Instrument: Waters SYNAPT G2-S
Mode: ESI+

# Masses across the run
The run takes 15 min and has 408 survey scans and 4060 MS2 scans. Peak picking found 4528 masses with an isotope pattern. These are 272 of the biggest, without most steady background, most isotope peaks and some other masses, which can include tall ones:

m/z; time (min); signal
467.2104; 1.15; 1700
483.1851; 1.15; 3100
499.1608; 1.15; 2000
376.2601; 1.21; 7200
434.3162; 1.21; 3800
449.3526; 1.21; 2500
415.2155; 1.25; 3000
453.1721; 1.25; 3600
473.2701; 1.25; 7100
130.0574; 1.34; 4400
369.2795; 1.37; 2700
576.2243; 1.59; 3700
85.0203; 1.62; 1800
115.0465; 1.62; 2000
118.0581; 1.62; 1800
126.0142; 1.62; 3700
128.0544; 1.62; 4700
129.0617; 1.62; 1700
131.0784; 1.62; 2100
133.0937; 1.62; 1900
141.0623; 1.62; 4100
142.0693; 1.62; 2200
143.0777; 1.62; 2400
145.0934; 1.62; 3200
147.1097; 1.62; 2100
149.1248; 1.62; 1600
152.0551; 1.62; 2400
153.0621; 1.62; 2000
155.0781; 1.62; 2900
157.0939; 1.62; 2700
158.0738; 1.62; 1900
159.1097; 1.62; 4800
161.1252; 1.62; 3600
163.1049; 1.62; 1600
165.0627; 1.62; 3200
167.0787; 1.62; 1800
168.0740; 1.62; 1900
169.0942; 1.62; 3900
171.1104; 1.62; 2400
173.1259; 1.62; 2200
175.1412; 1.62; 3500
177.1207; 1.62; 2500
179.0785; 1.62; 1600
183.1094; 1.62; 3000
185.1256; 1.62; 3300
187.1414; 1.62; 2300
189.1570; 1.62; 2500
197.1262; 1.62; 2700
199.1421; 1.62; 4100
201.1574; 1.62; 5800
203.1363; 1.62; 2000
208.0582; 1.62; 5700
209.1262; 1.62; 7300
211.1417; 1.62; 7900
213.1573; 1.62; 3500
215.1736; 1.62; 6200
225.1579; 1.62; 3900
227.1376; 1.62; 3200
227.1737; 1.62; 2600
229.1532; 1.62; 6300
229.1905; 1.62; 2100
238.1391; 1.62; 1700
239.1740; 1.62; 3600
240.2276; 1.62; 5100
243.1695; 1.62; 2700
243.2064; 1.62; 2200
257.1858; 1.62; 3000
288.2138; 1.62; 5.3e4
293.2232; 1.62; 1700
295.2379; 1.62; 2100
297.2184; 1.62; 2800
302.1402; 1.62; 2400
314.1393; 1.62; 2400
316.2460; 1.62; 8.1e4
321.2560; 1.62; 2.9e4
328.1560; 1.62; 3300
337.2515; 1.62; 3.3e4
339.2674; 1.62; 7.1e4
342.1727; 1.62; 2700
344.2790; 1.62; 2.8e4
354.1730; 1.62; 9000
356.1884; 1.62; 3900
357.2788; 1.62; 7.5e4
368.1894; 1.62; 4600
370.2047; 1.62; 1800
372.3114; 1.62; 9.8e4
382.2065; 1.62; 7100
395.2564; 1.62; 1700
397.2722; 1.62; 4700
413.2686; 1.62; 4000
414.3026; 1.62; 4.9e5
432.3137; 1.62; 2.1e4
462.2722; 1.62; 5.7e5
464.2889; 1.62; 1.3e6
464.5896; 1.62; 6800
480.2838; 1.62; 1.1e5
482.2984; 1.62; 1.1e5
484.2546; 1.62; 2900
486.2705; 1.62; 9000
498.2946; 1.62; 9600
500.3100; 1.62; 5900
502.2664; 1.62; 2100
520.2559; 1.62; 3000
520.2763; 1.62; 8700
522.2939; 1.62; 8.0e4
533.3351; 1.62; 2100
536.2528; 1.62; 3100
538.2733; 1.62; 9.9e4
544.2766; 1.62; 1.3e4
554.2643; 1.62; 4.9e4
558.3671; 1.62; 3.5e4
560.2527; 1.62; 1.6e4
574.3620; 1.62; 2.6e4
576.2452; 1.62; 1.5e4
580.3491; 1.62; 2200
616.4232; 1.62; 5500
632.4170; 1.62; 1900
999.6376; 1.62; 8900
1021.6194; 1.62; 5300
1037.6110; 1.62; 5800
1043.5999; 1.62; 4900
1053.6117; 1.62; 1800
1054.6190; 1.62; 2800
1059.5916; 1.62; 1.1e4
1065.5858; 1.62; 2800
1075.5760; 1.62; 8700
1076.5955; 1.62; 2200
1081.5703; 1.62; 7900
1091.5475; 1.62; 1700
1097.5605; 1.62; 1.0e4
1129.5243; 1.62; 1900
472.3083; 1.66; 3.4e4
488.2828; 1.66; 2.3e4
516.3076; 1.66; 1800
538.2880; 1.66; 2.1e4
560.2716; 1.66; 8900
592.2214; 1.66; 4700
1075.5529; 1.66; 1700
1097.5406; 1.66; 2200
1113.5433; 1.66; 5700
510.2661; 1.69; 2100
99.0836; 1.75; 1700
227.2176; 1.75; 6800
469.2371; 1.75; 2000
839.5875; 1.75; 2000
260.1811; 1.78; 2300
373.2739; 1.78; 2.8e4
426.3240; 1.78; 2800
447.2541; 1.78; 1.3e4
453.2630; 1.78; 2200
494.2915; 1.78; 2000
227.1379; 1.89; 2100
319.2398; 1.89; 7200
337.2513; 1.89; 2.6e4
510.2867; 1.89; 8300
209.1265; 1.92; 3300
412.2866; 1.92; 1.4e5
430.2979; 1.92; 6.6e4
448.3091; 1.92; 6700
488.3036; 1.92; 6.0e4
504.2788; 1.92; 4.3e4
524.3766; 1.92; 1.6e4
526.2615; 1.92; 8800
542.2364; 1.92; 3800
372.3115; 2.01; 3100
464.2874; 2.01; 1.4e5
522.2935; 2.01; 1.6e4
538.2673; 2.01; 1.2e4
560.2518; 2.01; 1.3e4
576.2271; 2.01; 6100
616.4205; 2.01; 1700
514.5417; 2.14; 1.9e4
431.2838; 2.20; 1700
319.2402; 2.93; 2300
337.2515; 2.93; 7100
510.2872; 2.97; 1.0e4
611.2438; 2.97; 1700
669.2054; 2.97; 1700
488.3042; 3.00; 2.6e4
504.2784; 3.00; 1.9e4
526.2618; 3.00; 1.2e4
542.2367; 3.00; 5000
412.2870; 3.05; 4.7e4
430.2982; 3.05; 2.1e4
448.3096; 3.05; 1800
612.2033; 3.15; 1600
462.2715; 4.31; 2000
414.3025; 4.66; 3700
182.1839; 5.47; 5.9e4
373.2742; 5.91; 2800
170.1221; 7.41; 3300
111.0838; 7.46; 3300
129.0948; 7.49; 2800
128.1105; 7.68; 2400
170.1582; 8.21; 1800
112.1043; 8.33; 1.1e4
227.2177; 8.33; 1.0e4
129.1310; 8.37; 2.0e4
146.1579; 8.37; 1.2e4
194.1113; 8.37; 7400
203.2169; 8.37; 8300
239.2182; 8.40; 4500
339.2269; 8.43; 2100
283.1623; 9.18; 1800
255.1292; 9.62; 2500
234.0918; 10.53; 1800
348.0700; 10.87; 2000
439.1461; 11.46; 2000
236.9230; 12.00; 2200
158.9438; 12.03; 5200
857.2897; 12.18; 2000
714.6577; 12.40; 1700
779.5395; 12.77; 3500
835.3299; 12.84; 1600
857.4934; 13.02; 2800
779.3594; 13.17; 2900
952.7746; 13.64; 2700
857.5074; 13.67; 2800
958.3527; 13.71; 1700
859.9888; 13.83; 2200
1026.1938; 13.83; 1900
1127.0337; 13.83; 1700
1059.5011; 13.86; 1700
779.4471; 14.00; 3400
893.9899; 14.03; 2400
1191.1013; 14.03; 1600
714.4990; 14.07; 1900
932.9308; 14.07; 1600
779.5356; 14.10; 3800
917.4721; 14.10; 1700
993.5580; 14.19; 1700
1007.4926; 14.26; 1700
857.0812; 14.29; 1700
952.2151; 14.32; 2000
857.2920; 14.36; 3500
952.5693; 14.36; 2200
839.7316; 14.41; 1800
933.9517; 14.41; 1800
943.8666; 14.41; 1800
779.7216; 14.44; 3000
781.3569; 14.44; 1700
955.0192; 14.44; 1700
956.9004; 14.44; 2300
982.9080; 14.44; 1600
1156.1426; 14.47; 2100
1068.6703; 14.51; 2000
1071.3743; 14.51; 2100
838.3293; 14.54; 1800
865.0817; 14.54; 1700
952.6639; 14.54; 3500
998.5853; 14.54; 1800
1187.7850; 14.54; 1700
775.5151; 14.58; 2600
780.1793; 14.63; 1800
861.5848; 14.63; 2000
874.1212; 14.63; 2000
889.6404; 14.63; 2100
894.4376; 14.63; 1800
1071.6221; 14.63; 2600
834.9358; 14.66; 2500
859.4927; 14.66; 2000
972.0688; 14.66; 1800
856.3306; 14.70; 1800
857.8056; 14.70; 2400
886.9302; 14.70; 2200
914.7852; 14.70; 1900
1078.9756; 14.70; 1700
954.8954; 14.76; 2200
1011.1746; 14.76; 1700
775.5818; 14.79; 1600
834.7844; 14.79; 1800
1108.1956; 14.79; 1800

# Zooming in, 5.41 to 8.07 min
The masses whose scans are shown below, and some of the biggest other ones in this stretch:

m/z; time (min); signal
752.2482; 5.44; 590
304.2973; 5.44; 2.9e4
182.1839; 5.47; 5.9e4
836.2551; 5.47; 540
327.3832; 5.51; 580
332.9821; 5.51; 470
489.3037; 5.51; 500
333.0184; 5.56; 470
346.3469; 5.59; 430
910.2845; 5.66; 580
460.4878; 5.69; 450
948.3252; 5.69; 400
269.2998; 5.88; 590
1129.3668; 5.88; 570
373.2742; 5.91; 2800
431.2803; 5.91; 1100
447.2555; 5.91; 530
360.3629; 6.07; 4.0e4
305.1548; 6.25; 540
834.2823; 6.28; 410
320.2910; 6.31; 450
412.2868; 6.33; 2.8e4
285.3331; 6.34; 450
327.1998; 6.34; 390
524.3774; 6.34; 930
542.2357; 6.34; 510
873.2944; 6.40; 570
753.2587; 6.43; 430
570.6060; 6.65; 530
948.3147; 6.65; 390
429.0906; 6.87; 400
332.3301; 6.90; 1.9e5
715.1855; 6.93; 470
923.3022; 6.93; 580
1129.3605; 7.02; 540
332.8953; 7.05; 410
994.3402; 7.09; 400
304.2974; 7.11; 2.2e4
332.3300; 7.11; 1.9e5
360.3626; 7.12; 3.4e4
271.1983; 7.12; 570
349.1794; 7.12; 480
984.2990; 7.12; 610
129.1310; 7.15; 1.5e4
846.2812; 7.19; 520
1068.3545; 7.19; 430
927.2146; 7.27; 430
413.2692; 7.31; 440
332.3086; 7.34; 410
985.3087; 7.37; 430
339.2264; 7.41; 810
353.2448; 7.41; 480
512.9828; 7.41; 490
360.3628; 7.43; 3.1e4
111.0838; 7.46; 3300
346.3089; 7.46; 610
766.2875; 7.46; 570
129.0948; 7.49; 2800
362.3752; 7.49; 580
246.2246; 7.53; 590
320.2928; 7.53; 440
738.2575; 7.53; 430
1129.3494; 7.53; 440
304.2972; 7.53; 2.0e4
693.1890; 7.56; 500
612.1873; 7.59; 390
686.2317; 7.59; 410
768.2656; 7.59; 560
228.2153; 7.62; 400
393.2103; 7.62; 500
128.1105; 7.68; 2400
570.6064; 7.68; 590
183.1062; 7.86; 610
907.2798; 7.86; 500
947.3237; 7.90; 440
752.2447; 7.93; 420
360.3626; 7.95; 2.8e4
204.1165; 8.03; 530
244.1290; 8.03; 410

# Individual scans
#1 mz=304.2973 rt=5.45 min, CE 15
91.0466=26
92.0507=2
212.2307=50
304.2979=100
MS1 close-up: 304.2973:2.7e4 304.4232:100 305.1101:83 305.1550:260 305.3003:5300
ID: Ion formula C21H38N+; adduct and structure open. This scan alone may not settle the call.

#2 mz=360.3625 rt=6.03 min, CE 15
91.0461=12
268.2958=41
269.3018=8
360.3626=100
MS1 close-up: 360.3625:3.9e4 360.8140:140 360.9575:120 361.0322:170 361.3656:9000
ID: Tentatively Cetalkonium, CCCCCCCCCCCCCCCC[N+](C)(C)Cc1ccccc1 or a related isomer (C25H46N, [M]+). (p = 0.67).
Fragment ions: 268.2958 = C18H38N+ loss of C7H8; 360.3626 = precursor

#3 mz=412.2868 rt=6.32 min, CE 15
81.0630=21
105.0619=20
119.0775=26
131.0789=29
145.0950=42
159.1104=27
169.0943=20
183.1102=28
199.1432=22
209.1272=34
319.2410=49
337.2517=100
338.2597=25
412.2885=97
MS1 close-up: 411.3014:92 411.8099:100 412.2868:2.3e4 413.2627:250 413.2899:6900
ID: Losses from the precursor: C2H5NO2 to 337.2517.

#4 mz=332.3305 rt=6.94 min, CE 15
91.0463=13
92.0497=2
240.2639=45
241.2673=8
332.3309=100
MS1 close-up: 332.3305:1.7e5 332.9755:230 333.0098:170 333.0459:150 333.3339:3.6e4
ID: Ion formula C23H42N+; adduct and structure open. This scan alone may not settle the call.

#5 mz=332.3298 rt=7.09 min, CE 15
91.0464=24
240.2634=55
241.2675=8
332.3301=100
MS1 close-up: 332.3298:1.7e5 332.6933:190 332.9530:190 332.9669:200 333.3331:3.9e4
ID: Ion formula C23H42N+; adduct and structure open. This scan alone may not settle the call.

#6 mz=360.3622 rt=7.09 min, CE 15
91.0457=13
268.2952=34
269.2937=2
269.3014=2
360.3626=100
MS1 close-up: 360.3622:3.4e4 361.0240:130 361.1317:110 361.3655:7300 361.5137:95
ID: Best ion formula, uncertain: C25H46N+. This scan alone may not settle the call.

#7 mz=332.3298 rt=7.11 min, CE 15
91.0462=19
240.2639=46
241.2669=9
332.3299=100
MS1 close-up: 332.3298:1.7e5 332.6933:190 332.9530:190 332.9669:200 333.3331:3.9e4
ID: Ion formula C23H42N+; adduct and structure open. This scan alone may not settle the call.

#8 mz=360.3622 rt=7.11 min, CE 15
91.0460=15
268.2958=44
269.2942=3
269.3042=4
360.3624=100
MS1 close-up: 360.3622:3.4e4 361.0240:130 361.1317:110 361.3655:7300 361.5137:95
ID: Tentatively Cetalkonium, CCCCCCCCCCCCCCCC[N+](C)(C)Cc1ccccc1 or a related isomer (C25H46N, [M]+). (p = 0.65).
Fragment ions: 268.2958 = C18H38N+ loss of C7H8; 360.3624 = precursor

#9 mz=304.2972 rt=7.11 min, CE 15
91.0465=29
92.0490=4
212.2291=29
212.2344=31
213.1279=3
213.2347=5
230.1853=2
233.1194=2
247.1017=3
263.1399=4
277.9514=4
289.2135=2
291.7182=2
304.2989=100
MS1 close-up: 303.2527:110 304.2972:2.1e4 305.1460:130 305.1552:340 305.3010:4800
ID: Ion formula C21H38N+; adduct and structure open. This scan alone may not settle the call.

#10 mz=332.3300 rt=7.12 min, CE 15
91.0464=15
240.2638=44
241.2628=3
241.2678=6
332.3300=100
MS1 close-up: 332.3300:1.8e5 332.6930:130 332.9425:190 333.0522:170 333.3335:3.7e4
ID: Ion formula C23H42N+; adduct and structure open. This scan alone may not settle the call.

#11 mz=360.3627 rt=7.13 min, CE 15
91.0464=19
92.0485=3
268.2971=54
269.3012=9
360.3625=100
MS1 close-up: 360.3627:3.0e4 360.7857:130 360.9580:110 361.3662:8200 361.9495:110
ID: Tentatively Cetalkonium, CCCCCCCCCCCCCCCC[N+](C)(C)Cc1ccccc1 or a related isomer (C25H46N, [M]+). (p = 0.65).
Fragment ions: 268.2971 = C18H38N+ loss of C7H8; 360.3625 = precursor

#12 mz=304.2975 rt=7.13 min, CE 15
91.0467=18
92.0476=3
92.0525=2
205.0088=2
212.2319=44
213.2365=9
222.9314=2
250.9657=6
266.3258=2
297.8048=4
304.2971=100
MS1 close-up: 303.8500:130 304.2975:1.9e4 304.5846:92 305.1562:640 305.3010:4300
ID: Ion formula C21H38N+; adduct and structure open. This scan alone may not settle the call.

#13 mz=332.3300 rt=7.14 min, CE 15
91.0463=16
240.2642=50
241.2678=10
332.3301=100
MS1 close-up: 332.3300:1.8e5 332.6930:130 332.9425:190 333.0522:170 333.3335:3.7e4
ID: Ion formula C23H42N+; adduct and structure open. This scan alone may not settle the call.

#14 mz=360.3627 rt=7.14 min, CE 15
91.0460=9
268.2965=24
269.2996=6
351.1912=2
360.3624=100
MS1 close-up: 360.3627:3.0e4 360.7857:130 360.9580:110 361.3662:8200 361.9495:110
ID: Likely Cetalkonium, CCCCCCCCCCCCCCCC[N+](C)(C)Cc1ccccc1 or a close isomer (C25H46N, [M]+). This scan alone may not settle the call. (p = 0.77).
Fragment ions: 268.2965 = C18H38N+ loss of C7H8; 360.3624 = precursor

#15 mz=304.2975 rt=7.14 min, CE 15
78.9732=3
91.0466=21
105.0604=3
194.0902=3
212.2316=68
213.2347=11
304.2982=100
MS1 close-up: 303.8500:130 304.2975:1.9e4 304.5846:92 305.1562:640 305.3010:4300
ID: Ion formula C21H38N+; adduct and structure open. This scan alone may not settle the call. Some main peaks are unassigned, so the spectrum may be mixed.

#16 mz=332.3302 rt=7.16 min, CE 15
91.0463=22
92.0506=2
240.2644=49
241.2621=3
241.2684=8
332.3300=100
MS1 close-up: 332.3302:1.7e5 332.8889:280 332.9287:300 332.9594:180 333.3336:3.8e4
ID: Ion formula C23H42N+; adduct and structure open. This scan alone may not settle the call.

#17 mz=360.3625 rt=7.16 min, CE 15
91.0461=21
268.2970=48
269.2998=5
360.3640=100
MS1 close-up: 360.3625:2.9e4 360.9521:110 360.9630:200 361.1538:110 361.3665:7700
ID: Likely Cetalkonium, CCCCCCCCCCCCCCCC[N+](C)(C)Cc1ccccc1 or a close isomer (C25H46N, [M]+). This scan alone may not settle the call. (p = 0.77).
Fragment ions: 268.2970 = C18H38N+ loss of C7H8; 360.3640 = precursor

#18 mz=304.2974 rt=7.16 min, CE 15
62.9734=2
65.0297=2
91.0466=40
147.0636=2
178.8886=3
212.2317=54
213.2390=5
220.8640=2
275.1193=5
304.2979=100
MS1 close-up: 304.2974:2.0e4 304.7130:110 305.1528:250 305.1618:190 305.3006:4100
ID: Ion formula C21H38N+; adduct and structure open. This scan alone may not settle the call.

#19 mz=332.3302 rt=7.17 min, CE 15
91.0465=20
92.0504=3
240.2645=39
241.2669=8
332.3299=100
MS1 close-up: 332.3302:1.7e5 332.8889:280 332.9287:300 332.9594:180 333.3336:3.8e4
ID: Ion formula C23H42N+; adduct and structure open. This scan alone may not settle the call.

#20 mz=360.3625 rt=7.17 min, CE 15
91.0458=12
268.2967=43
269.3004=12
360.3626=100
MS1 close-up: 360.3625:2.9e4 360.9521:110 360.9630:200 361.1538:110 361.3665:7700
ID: Tentatively Cetalkonium, CCCCCCCCCCCCCCCC[N+](C)(C)Cc1ccccc1 or a related isomer (C25H46N, [M]+). (p = 0.65).
Fragment ions: 268.2967 = C18H38N+ loss of C7H8; 360.3626 = precursor

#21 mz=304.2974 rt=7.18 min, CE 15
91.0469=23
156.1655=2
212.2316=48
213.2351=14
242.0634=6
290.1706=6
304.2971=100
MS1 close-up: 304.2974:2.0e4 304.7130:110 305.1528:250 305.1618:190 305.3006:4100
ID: Ion formula C21H38N+; adduct and structure open. This scan alone may not settle the call.

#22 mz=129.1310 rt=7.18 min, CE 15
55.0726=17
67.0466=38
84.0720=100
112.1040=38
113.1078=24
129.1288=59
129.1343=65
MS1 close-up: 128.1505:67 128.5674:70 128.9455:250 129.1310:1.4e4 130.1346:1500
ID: Losses from the precursor: NH3 to 112.1040, C2H7N to 84.0720.

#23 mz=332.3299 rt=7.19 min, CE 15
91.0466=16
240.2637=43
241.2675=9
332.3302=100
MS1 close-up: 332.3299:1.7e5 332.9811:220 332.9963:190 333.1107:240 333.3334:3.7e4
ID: Ion formula C23H42N+; adduct and structure open. This scan alone may not settle the call.

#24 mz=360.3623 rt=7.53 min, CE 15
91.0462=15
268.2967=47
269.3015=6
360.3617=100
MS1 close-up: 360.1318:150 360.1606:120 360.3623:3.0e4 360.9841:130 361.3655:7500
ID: Tentatively Cetalkonium, CCCCCCCCCCCCCCCC[N+](C)(C)Cc1ccccc1 or a related isomer (C25H46N, [M]+). (p = 0.65).
Fragment ions: 268.2967 = C18H38N+ loss of C7H8; 360.3617 = precursor

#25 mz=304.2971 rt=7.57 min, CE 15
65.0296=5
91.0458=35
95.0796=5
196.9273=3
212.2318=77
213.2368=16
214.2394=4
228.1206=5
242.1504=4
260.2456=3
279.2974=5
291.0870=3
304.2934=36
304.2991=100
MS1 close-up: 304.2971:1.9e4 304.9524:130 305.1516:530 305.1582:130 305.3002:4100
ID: Ion formula C21H38N+; adduct and structure open.

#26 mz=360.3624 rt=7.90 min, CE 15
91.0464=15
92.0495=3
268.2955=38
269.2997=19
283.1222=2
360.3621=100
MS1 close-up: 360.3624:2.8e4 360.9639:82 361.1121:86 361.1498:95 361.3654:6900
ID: Best ion formula, uncertain: C25H46N+. This scan alone may not settle the call.

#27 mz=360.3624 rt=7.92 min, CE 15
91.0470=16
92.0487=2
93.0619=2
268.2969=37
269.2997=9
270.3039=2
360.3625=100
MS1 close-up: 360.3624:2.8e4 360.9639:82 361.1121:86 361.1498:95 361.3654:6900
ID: Tentatively Cetalkonium, CCCCCCCCCCCCCCCC[N+](C)(C)Cc1ccccc1 or a related isomer (C25H46N, [M]+). (p = 0.66).
Fragment ions: 268.2969 = C18H38N+ loss of C7H8; 360.3625 = precursor

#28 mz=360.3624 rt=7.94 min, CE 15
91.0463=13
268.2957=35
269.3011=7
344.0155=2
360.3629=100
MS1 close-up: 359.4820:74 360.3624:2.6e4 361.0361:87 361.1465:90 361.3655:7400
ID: Likely Cetalkonium, CCCCCCCCCCCCCCCC[N+](C)(C)Cc1ccccc1 or a close isomer (C25H46N, [M]+). This scan alone may not settle the call. (p = 0.77).
Fragment ions: 268.2957 = C18H38N+ loss of C7H8; 360.3629 = precursor

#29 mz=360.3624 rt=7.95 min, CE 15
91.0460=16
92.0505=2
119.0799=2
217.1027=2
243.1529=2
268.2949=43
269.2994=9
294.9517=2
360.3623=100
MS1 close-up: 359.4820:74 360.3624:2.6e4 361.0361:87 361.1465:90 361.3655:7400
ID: Best ion formula, uncertain: C25H46N+. This scan alone may not settle the call.

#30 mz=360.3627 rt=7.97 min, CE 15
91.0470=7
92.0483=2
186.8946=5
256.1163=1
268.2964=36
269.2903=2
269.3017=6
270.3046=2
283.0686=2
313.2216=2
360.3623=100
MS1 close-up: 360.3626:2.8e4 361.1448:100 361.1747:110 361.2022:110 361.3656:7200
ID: Likely Cetalkonium, CCCCCCCCCCCCCCCC[N+](C)(C)Cc1ccccc1 or a close isomer (C25H46N, [M]+). This scan alone may not settle the call. (p = 0.77).
Fragment ions: 268.2964 = C18H38N+ loss of C7H8; 360.3623 = precursor

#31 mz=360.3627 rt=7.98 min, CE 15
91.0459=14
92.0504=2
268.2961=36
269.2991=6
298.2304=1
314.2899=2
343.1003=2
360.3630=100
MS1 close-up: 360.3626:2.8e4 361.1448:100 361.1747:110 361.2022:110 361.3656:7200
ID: Likely Cetalkonium, CCCCCCCCCCCCCCCC[N+](C)(C)Cc1ccccc1 or a close isomer (C25H46N, [M]+). This scan alone may not settle the call. (p = 0.77).
Fragment ions: 268.2961 = C18H38N+ loss of C7H8; 360.3630 = precursor

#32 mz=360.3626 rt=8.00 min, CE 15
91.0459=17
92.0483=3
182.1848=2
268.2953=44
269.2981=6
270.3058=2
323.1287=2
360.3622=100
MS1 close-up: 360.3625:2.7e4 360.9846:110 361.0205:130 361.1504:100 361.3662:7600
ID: Best ion formula, uncertain: C25H46N+. This scan alone may not settle the call.

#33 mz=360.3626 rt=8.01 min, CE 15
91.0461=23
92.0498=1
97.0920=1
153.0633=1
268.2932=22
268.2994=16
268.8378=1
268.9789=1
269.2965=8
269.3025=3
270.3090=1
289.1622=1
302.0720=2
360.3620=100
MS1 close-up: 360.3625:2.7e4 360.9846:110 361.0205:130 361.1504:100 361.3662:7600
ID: Best ion formula, uncertain: C25H46N+. This scan alone may not settle the call.

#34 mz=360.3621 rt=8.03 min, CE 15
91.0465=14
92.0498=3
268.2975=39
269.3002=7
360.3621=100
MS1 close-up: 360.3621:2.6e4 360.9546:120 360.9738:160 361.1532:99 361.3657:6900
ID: Tentatively Cetalkonium, CCCCCCCCCCCCCCCC[N+](C)(C)Cc1ccccc1 or a related isomer (C25H46N, [M]+). (p = 0.65).
Fragment ions: 268.2975 = C18H38N+ loss of C7H8; 360.3621 = precursor

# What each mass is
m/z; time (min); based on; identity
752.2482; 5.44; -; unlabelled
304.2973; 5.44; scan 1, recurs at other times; probably C21H38N+ (perhaps background, or a peak's tail)
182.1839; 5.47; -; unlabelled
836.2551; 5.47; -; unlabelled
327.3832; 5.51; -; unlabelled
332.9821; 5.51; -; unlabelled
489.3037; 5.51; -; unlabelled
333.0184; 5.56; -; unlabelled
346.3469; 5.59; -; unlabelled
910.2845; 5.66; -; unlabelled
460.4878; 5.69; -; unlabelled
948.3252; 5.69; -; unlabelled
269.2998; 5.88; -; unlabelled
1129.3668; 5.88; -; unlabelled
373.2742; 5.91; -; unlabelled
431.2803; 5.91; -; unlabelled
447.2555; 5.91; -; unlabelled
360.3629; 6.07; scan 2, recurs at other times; tentatively Cetalkonium or an isomer, C25H46N [M]+, usually a lab contaminant (perhaps background, or a peak's tail)
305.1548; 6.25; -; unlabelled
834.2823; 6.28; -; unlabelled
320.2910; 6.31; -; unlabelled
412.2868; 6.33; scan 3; unlabelled
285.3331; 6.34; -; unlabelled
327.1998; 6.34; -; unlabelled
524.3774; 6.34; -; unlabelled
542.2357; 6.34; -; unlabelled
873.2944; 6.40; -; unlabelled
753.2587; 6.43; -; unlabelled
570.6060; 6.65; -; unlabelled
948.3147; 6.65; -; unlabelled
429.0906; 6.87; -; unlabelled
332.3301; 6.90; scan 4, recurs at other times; probably C23H42N+ (perhaps background, or a peak's tail)
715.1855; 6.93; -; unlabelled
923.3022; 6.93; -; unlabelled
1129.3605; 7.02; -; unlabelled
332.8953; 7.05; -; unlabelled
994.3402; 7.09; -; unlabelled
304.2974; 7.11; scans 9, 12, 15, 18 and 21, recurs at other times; probably C21H38N+ (perhaps background, or a peak's tail)
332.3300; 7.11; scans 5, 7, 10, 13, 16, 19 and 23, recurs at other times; probably C23H42N+ (perhaps background, or a peak's tail)
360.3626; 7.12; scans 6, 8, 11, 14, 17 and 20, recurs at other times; likely Cetalkonium or an isomer, C25H46N [M]+, usually a lab contaminant (perhaps background, or a peak's tail)
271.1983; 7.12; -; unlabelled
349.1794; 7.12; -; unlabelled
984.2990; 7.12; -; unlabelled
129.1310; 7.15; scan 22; unlabelled
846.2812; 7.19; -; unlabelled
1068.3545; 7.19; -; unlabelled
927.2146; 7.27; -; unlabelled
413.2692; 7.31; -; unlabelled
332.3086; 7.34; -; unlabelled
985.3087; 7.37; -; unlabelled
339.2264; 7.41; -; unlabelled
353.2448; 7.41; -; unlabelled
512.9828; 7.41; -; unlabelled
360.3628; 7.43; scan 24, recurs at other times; tentatively Cetalkonium or an isomer, C25H46N [M]+, usually a lab contaminant (perhaps background, or a peak's tail)
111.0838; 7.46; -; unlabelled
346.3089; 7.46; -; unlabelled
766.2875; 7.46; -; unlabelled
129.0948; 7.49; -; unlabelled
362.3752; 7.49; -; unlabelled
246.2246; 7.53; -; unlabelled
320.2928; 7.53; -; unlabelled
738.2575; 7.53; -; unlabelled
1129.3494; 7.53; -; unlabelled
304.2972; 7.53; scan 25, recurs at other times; probably C21H38N+ (perhaps background, or a peak's tail)
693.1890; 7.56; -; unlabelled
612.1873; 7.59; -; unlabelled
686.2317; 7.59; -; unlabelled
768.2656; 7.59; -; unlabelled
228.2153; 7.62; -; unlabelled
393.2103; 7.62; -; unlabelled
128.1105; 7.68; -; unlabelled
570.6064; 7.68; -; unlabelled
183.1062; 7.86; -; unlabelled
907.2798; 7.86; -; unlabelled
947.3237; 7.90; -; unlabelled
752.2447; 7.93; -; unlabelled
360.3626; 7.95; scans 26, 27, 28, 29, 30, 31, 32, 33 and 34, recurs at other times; likely Cetalkonium or an isomer, C25H46N [M]+, usually a lab contaminant (perhaps background, or a peak's tail)
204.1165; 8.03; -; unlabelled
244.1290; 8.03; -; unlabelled